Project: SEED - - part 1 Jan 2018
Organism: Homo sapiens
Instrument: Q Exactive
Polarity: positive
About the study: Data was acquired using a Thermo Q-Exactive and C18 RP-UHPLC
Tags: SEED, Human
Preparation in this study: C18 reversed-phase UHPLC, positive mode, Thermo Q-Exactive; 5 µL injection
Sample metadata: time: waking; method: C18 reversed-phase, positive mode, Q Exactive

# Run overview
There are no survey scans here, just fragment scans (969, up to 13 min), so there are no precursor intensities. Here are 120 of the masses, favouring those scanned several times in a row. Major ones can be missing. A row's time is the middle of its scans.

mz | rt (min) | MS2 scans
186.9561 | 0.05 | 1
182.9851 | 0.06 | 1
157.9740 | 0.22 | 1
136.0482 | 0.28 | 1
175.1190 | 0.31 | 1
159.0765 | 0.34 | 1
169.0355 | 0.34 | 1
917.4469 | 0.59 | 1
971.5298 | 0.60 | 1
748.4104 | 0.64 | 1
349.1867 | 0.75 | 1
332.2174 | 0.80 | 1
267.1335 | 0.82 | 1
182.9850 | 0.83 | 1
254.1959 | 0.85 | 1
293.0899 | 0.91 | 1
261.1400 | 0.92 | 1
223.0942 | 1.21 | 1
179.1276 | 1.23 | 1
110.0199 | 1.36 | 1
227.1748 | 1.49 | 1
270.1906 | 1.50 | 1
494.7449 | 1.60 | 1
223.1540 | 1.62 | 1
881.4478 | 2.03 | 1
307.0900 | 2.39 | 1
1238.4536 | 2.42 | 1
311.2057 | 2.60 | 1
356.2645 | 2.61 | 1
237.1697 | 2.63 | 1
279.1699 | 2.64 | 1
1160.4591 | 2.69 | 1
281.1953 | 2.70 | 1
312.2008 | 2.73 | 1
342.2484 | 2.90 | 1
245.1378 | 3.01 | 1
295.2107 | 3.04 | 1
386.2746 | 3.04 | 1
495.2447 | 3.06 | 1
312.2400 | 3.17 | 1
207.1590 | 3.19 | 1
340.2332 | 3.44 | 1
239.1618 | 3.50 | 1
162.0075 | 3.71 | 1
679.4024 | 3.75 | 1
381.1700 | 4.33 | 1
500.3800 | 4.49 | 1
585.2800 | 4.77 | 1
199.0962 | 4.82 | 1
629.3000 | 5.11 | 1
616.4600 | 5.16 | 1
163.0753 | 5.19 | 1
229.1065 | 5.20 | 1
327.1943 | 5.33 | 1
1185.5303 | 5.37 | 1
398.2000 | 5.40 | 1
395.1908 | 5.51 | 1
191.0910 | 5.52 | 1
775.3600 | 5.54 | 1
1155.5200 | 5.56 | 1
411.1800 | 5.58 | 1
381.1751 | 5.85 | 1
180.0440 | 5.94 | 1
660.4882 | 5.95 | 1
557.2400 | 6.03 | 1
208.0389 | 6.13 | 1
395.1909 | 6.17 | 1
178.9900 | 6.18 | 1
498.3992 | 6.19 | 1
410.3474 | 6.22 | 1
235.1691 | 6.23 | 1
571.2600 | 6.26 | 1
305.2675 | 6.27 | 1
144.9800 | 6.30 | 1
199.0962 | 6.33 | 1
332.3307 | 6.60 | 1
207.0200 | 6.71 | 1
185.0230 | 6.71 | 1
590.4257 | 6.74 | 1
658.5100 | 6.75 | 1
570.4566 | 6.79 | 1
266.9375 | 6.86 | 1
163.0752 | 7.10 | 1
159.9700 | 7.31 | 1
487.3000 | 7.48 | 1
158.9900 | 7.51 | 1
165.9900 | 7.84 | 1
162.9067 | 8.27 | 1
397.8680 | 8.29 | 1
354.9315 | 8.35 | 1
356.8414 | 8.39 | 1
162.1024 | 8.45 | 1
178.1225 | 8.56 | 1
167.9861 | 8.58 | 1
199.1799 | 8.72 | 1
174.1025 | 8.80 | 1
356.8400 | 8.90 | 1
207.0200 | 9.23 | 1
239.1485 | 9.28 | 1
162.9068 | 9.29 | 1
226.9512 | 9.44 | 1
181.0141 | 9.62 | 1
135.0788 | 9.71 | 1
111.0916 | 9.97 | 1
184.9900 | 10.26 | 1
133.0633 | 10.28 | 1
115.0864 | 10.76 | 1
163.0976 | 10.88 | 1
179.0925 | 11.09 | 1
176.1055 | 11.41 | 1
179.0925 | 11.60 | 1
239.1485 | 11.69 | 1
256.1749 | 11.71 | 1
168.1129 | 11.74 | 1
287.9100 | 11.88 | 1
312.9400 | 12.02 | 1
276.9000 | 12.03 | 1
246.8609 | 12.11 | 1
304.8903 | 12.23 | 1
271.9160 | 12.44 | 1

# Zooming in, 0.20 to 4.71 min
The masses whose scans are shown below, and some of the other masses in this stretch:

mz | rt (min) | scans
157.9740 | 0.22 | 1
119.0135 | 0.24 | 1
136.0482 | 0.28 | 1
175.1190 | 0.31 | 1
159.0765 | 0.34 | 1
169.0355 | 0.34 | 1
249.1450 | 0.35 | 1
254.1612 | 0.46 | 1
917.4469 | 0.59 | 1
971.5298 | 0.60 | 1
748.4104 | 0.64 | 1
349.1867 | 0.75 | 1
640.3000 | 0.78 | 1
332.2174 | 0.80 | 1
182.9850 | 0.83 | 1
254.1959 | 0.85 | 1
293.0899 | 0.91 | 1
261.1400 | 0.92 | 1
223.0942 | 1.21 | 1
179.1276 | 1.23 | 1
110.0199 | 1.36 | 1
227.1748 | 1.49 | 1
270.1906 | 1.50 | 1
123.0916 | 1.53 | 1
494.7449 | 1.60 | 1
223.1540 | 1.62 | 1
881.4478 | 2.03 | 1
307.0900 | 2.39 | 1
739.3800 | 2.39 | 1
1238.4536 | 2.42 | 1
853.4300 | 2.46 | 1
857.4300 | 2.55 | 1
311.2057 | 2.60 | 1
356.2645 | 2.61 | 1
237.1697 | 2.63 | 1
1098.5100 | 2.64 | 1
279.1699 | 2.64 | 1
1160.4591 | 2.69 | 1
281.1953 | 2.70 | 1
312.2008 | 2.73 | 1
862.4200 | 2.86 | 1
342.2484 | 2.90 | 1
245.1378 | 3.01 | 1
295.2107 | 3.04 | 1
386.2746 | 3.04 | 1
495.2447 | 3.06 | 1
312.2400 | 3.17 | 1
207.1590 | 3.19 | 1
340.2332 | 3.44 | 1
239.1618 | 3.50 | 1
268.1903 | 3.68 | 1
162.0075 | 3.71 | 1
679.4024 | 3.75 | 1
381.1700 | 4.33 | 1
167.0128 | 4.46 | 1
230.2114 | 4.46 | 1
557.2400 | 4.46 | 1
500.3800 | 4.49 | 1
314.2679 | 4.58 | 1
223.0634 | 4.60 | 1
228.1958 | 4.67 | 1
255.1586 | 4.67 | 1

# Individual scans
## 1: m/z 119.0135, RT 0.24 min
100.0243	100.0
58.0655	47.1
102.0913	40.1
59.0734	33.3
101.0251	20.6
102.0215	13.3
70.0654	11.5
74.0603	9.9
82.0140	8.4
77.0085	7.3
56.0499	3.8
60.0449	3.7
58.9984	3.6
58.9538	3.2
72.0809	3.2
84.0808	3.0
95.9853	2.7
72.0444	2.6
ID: Not annotated.

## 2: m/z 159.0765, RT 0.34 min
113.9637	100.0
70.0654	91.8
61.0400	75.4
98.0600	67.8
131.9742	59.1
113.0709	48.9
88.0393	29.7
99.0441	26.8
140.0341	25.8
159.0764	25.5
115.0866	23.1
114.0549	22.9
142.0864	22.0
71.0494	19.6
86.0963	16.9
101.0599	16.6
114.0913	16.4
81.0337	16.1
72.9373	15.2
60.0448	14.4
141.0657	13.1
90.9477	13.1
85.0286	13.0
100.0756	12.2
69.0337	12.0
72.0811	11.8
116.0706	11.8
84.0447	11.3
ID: C6H11N2O3+; most likely C6H10N2O3 as [M+H]+. No structure assigned. Confidence 0.83.
Peak assignments: 60.0448 = C2H6NO+ loss of C4H5NO2 | 69.0337 = C4H5O+ loss of C2H6N2O2 | 70.0654 = C4H8N+ loss of C2H3NO3 | 71.0494 = C4H7O+ loss of C2H4N2O2 | 72.0811 = C4H10N+ loss of C2HNO3 | 81.0337 = C5H5O+ loss of CH6N2O2 | 84.0447 = C4H6NO+ loss of C2H5NO2 | 85.0286 = C4H5O2+ loss of C2H6N2O | 88.0393 = C3H6NO2+ loss of C3H5NO | 98.0600 = C5H8NO+ loss of CH3NO2 | 99.0441 = C5H7O2+ loss of CH4N2O | 100.0756 = C5H10NO+ loss of CHNO2 | 101.0599 = C5H9O2+ loss of CH2N2O | 113.0709 = C5H9N2O+ loss of CH2O2 | 114.0549 = C5H8NO2+ loss of CH3NO | 115.0866 = C5H11N2O+ loss of CO2 | 116.0706 = C5H10NO2+ loss of HNCO | 141.0657 = C6H9N2O2+ loss of H2O | 159.0764 = precursor

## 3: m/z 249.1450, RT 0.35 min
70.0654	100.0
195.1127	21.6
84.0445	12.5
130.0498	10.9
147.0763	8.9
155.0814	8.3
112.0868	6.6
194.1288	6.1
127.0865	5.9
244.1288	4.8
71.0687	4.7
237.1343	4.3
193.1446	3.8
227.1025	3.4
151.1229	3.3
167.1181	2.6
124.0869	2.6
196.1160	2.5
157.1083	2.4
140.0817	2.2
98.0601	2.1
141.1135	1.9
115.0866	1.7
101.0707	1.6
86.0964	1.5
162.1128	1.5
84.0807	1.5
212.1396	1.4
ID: Precursor loses 3 H2O to 195.1127. Fragments with one fitting formula: 147.0763 C5H11N2O3+, 130.0498 C5H8NO3+, 127.0865 C6H11N2O+, 112.0868 C5H10N3+, 84.0445 C4H6NO+, 70.0654 C4H8N+.

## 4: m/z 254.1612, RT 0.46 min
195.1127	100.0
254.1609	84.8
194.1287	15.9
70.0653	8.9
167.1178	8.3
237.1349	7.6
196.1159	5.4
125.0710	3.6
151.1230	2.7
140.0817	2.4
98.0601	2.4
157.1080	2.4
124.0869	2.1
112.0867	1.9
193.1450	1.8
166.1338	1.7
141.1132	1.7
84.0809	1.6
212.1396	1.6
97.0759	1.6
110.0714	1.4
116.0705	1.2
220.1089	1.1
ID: [M+H]+ of C11H19N5O2; a weak lead is Verpacamide A, NC(N)=NCCCC1NC(=O)C2CCCN2C1=O or something close to it. Confidence 0.60. Likely class: Carboxylic acids and derivatives.
Peak assignments: 70.0653 = C4H8N+ | 167.1178 = C9H15N2O+ loss of C2H5N3O | 194.1287 = C10H16N3O+ loss of CH4N2O | 195.1127 = C10H15N2O2+ loss of CH5N3 | 237.1349 = C11H17N4O2+ loss of NH3 | 254.1609 = precursor

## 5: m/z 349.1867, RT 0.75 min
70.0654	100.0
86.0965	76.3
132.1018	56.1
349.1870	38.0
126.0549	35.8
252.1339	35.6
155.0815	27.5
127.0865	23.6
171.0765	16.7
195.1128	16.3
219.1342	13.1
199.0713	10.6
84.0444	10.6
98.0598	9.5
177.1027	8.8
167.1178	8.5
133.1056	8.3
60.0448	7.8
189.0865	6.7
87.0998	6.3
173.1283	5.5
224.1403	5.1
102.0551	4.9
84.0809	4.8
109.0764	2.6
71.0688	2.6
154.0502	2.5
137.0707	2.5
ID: C17H25N4O4+; most likely C17H24N4O4 as [M+H]+. No structure assigned. This scan alone may not settle the call. Confidence 0.86.
Peak assignments: 60.0448 = C2H6NO+ | 70.0654 = C4H8N+ | 84.0444 = C4H6NO+ | 84.0809 = C5H10N+ | 86.0965 = C5H12N+ | 98.0598 = C5H8NO+ | 102.0551 = C4H8NO2+ | 126.0549 = C6H8NO2+ | 127.0865 = C6H11N2O+ | 132.1018 = C6H14NO2+ | 155.0815 = C7H11N2O2+ | 167.1178 = C9H15N2O+ | 171.0765 = C7H11N2O3+ | 173.1283 = C8H17N2O2+ | 177.1027 = C10H13N2O+ | 189.0865 = C7H13N2O4+ | 195.1128 = C10H15N2O2+ | 199.0713 = C8H11N2O4+ | 219.1342 = C9H19N2O4+ | 252.1339 = C12H18N3O3+ loss of C5H7NO | 349.1870 = precursor
Chance of each structure: O=C1NCC(=O)N2CCCC2C(=O)N2CCCC2C(=O)N2CCCC12 as [M+H]+ (in silico): 0.11 | O=C(O)C1CCCN1C(=O)CNC(=O)C1CCCN1C(=O)C1CCCN1 as [M+H-H2O]+ (in silico): 0.03 | other: 0.86

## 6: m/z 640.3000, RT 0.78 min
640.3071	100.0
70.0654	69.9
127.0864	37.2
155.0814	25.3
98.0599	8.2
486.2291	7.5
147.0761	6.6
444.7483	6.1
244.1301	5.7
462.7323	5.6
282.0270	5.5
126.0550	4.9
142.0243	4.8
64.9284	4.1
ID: Fragments with one fitting formula: 155.0814 C7H11N2O2+, 147.0761 C5H11N2O3+, 126.0550 C6H8NO2+, 70.0654 C4H8N+.

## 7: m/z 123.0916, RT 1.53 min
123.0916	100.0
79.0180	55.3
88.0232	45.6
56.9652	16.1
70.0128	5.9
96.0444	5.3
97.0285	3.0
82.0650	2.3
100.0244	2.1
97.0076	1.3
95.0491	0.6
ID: Tentative composition C7H11N2+. This spectrum alone may not be enough to confirm it. Some main peaks are unassigned, so the spectrum may be mixed.

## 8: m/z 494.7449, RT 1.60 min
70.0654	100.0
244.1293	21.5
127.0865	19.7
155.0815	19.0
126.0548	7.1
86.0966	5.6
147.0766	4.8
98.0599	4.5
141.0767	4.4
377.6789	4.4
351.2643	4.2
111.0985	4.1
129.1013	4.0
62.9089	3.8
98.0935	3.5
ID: Fragments with one fitting formula: 155.0815 C7H11N2O2+, 127.0865 C6H11N2O+, 126.0548 C6H8NO2+, 86.0966 C5H12N+, 70.0654 C4H8N+.

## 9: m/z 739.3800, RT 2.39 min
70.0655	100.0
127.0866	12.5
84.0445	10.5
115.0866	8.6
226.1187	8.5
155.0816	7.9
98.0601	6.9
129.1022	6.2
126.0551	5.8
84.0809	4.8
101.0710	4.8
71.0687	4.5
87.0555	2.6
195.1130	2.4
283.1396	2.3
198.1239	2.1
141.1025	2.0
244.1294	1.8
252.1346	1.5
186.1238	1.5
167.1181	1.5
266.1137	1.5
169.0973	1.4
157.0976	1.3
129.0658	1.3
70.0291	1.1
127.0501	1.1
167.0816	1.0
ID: Tentative composition C41H51N6O7+. Confidence 0.63.
Peak assignments: 70.0655 = C4H8N+ | 84.0445 = C4H6NO+ | 84.0809 = C5H10N+ | 98.0601 = C5H8NO+ | 101.0710 = C4H9N2O+ | 115.0866 = C5H11N2O+ | 126.0551 = C6H8NO2+ | 127.0866 = C6H11N2O+ | 129.1022 = C6H13N2O+ | 155.0816 = C7H11N2O2+ | 226.1187 = C10H16N3O3+

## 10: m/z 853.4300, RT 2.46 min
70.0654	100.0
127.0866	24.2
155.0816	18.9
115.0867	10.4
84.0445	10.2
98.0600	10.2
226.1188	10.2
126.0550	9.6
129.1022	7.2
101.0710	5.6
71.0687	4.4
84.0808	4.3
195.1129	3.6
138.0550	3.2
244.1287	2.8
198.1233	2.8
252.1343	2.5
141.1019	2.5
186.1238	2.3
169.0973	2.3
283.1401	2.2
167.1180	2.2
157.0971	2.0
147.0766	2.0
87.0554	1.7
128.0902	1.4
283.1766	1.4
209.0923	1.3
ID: Fragments with one fitting formula: 155.0816 C7H11N2O2+, 129.1022 C6H13N2O+, 127.0866 C6H11N2O+, 126.0550 C6H8NO2+, 115.0867 C5H11N2O+, 101.0710 C4H9N2O+, 98.0600 C5H8NO+, 84.0445 C4H6NO+, 70.0654 C4H8N+.

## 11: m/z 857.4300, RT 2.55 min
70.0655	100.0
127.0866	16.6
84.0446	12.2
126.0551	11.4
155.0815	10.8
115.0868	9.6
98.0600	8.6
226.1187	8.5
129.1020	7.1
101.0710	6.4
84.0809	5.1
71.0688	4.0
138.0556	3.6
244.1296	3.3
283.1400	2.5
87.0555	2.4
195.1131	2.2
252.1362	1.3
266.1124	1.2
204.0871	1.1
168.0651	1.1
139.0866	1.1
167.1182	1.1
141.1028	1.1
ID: Fragments with one fitting formula: 155.0815 C7H11N2O2+, 127.0866 C6H11N2O+, 126.0551 C6H8NO2+, 115.0868 C5H11N2O+, 101.0710 C4H9N2O+, 98.0600 C5H8NO+, 84.0809 C5H10N+, 84.0446 C4H6NO+, 70.0655 C4H8N+.

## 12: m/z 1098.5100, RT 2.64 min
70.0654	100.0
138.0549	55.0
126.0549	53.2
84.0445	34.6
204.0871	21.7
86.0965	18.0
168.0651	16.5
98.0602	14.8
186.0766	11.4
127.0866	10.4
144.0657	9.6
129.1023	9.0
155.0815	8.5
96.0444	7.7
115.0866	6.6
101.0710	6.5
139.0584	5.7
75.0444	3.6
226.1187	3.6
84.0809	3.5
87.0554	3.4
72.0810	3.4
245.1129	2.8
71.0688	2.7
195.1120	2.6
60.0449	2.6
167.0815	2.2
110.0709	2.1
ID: Fragments with one fitting formula: 155.0815 C7H11N2O2+, 144.0657 C6H10NO3+, 138.0549 C7H8NO2+, 129.1023 C6H13N2O+, 127.0866 C6H11N2O+, 126.0549 C6H8NO2+, 115.0866 C5H11N2O+, 101.0710 C4H9N2O+, 98.0602 C5H8NO+, 96.0444 C5H6NO+, 86.0965 C5H12N+, 84.0445 C4H6NO+, 70.0654 C4H8N+.

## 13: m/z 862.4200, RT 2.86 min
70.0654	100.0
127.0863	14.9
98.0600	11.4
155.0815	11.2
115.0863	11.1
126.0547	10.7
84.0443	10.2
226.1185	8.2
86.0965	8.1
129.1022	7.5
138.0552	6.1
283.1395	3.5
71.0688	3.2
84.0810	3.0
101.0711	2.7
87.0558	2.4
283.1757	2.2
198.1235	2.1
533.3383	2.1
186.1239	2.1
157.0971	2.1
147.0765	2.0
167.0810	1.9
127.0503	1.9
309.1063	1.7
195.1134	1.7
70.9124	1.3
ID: Fragments with one fitting formula: 155.0815 C7H11N2O2+, 138.0552 C7H8NO2+, 129.1022 C6H13N2O+, 115.0863 C5H11N2O+, 98.0600 C5H8NO+, 86.0965 C5H12N+, 84.0443 C4H6NO+, 70.0654 C4H8N+.

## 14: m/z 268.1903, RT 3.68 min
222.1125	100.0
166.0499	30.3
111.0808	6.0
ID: Tentative composition C15H26NO3+. Some main peaks are unassigned, so the spectrum may be mixed.

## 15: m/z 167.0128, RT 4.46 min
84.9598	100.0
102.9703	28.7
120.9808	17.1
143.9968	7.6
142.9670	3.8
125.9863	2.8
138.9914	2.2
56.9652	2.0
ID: Reads as inorganic or metal-containing ion. Confidence 0.80.

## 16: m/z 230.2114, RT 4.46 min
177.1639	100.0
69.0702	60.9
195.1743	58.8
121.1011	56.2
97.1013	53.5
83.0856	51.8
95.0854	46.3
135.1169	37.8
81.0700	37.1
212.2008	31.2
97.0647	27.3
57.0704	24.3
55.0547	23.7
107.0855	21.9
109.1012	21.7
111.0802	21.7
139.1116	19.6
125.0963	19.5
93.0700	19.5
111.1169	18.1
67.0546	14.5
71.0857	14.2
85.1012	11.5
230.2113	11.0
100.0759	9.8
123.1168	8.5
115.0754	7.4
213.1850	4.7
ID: Composition C13H28NO2+; not identified further. Confidence 0.99. Likely class: Fatty Acyls.
Peak assignments: 55.0547 = C4H7+ | 57.0704 = C4H9+ | 67.0546 = C5H7+ | 69.0702 = C5H9+ | 71.0857 = C5H11+ | 81.0700 = C6H9+ | 83.0856 = C6H11+ | 85.1012 = C6H13+ | 93.0700 = C7H9+ | 95.0854 = C7H11+ | 97.0647 = C6H9O+ | 97.1013 = C7H13+ | 100.0759 = C5H10NO+ | 107.0855 = C8H11+ | 109.1012 = C8H13+ | 111.0802 = C7H11O+ | 111.1169 = C8H15+ | 115.0754 = C6H11O2+ | 121.1011 = C9H13+ | 123.1168 = C9H15+ | 125.0963 = C8H13O+ | 135.1169 = C10H15+ | 177.1639 = C13H21+ loss of 2 H2O + NH3 | 195.1743 = C13H23O+ loss of H2O + NH3 | 212.2008 = C13H26NO+ loss of H2O | 213.1850 = C13H25O2+ loss of NH3 | 230.2113 = precursor

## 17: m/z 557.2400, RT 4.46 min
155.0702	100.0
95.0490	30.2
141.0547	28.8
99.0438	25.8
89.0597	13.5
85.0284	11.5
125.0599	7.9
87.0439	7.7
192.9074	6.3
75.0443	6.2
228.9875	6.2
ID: Tentative composition C23H41O15+. This scan alone may not settle the call. Confidence 0.64.
Peak assignments: 75.0443 = C3H7O2+ | 85.0284 = C4H5O2+ | 87.0439 = C4H7O2+ | 89.0597 = C4H9O2+ | 95.0490 = C6H7O+ | 99.0438 = C5H7O2+ | 125.0599 = C7H9O2+ | 141.0547 = C7H9O3+ | 155.0702 = C8H11O3+

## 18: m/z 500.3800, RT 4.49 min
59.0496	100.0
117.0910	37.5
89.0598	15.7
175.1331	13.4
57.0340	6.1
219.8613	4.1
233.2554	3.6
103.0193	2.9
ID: Likely PPG (8), CC(O)COC(C)COC(C)COC(C)COC(C)COC(C)COC(C)COC(C)CO (C24H50O9, [M+NH4]+). Confidence 0.71.
Peak assignments: 57.0340 = C3H5O+ | 59.0496 = C3H7O+ | 89.0598 = C4H9O2+ | 117.0910 = C6H13O2+ | 175.1331 = C9H19O3+
Chance of each structure for C24H50O9 [M+NH4]+: PPG (8), CC(O)COC(C)COC(C)COC(C)COC(C)COC(C)COC(C)COC(C)CO: 0.71 | CC(O)COC(C)COC(C)COC(C)COCC(C)OCC(C)OCC(C)OCC(C)O: 0.06 | other: 0.23

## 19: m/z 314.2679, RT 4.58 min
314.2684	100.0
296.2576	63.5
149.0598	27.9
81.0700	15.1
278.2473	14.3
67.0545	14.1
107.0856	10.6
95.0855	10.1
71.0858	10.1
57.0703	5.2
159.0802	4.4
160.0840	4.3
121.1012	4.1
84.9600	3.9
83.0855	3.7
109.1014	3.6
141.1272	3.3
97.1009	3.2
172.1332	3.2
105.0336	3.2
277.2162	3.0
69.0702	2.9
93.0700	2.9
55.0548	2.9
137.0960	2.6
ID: Tentative composition C18H36NO3+. Confidence 0.74.
Peak assignments: 55.0548 = C4H7+ | 57.0703 = C4H9+ | 67.0545 = C5H7+ | 69.0702 = C5H9+ | 71.0858 = C5H11+ | 81.0700 = C6H9+ | 83.0855 = C6H11+ | 93.0700 = C7H9+ | 95.0855 = C7H11+ | 97.1009 = C7H13+ | 105.0336 = C7H5O+ | 107.0856 = C8H11+ | 109.1014 = C8H13+ | 121.1012 = C9H13+ | 137.0960 = C9H13O+ | 141.1272 = C9H17O+ | 172.1332 = C9H18NO2+ | 278.2473 = C18H32NO+ loss of 2 H2O | 296.2576 = C18H34NO2+ loss of H2O | 314.2684 = precursor

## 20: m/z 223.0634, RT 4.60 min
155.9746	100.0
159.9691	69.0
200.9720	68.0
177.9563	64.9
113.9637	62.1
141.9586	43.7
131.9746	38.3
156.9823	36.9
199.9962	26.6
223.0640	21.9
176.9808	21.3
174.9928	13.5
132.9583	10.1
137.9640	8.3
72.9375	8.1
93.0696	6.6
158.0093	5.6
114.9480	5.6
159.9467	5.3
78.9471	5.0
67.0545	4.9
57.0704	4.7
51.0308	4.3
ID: Reads as inorganic or metal-containing ion. Confidence 0.80.

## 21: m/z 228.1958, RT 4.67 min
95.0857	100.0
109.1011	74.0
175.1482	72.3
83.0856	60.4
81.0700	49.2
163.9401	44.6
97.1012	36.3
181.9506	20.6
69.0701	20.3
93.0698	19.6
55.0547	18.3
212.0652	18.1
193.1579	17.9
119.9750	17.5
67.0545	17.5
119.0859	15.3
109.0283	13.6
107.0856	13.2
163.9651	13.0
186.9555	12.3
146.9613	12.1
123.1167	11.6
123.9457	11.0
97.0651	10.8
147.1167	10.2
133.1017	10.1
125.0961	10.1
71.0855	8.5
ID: Composition C13H26NO2+; not identified further. Confidence 1.00.
Peak assignments: 55.0547 = C4H7+ | 67.0545 = C5H7+ | 69.0701 = C5H9+ | 71.0855 = C5H11+ | 81.0700 = C6H9+ | 83.0856 = C6H11+ | 93.0698 = C7H9+ | 95.0857 = C7H11+ | 97.0651 = C6H9O+ | 97.1012 = C7H13+ | 107.0856 = C8H11+ | 109.1011 = C8H13+ | 119.0859 = C9H11+ | 123.1167 = C9H15+ | 125.0961 = C8H13O+ | 133.1017 = C10H13+ | 147.1167 = C11H15+ | 175.1482 = C13H19+ loss of 2 H2O + NH3 | 193.1579 = C13H21O+ loss of H2O + NH3

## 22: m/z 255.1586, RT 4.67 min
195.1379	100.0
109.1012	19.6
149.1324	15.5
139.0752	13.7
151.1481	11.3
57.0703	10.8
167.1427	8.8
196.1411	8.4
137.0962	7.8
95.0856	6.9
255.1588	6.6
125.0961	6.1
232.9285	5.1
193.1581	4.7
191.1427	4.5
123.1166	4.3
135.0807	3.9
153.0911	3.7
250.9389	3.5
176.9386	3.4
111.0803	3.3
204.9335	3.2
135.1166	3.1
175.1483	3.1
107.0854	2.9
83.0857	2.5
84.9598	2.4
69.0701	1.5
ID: C14H23O4+; most likely C14H22O4 as [M+H]+. No structure assigned. Confidence 0.90.
Peak assignments: 57.0703 = C4H9+ | 95.0856 = C7H11+ | 109.1012 = C8H13+ | 123.1166 = C9H15+ | 125.0961 = C8H13O+ | 137.0962 = C9H13O+ | 139.0752 = C8H11O2+ | 149.1324 = C11H17+ | 151.1481 = C11H19+ | 167.1427 = C11H19O+ loss of C3H4O3 | 191.1427 = C13H19O+ loss of CH2O2 + H2O | 193.1581 = C13H21O+ loss of CH2O3 | 195.1379 = C12H19O2+ loss of C2H4O2 | 255.1588 = precursor

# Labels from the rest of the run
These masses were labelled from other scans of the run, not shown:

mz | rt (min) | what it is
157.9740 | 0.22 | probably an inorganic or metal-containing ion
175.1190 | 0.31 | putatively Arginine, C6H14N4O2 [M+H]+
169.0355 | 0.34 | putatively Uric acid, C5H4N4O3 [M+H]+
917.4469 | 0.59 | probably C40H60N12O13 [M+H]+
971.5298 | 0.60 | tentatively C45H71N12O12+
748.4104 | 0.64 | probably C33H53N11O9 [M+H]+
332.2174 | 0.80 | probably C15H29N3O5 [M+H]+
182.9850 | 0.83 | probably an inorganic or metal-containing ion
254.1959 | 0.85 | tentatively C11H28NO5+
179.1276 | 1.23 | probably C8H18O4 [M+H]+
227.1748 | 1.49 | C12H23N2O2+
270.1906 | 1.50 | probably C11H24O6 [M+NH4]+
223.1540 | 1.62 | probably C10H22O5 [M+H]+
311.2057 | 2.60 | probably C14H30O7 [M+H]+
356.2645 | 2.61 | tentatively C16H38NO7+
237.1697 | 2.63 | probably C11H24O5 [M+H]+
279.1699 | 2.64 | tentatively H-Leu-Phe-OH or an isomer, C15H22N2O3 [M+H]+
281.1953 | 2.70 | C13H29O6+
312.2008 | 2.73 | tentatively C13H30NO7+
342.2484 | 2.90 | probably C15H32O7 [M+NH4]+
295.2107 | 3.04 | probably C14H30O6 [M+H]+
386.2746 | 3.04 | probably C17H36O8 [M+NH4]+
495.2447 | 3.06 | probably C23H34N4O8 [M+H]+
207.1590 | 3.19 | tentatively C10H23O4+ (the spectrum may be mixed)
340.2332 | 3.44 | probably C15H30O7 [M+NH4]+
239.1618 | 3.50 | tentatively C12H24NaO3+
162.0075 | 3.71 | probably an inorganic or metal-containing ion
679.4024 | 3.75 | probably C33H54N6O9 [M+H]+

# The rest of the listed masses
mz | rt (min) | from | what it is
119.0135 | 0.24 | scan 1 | unlabelled
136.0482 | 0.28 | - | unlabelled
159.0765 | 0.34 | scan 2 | probably C6H10N2O3 [M+H]+
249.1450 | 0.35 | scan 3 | unlabelled
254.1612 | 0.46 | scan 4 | tentatively Verpacamide A or an isomer, C11H19N5O2 [M+H]+
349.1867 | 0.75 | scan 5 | probably C17H24N4O4 [M+H]+
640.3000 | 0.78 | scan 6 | unlabelled
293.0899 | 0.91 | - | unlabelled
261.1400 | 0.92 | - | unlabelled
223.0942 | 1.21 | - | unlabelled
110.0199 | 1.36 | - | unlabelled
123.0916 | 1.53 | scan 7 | tentatively C7H11N2+ (the spectrum may be mixed)
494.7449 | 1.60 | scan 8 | unlabelled
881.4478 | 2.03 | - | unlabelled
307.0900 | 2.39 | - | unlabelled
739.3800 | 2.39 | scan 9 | tentatively C41H51N6O7+
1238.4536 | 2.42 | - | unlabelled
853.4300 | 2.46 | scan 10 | unlabelled
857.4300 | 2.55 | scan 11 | unlabelled
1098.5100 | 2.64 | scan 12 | unlabelled
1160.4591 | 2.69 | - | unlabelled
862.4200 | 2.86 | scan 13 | unlabelled
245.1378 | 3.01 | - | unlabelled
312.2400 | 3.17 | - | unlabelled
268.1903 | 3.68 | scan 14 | tentatively C15H26NO3+ (the spectrum may be mixed)
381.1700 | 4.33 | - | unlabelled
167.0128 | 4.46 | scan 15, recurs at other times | probably an inorganic or metal-containing ion (perhaps background, or a peak's tail)
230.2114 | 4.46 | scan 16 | C13H28NO2+
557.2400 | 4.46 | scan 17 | tentatively C23H41O15+
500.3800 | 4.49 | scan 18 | likely PPG (8), C24H50O9 [M+NH4]+, usually a lab contaminant
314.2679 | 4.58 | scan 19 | tentatively C18H36NO3+
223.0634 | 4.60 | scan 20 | probably an inorganic or metal-containing ion
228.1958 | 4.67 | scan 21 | C13H26NO2+
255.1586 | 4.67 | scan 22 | probably C14H22O4 [M+H]+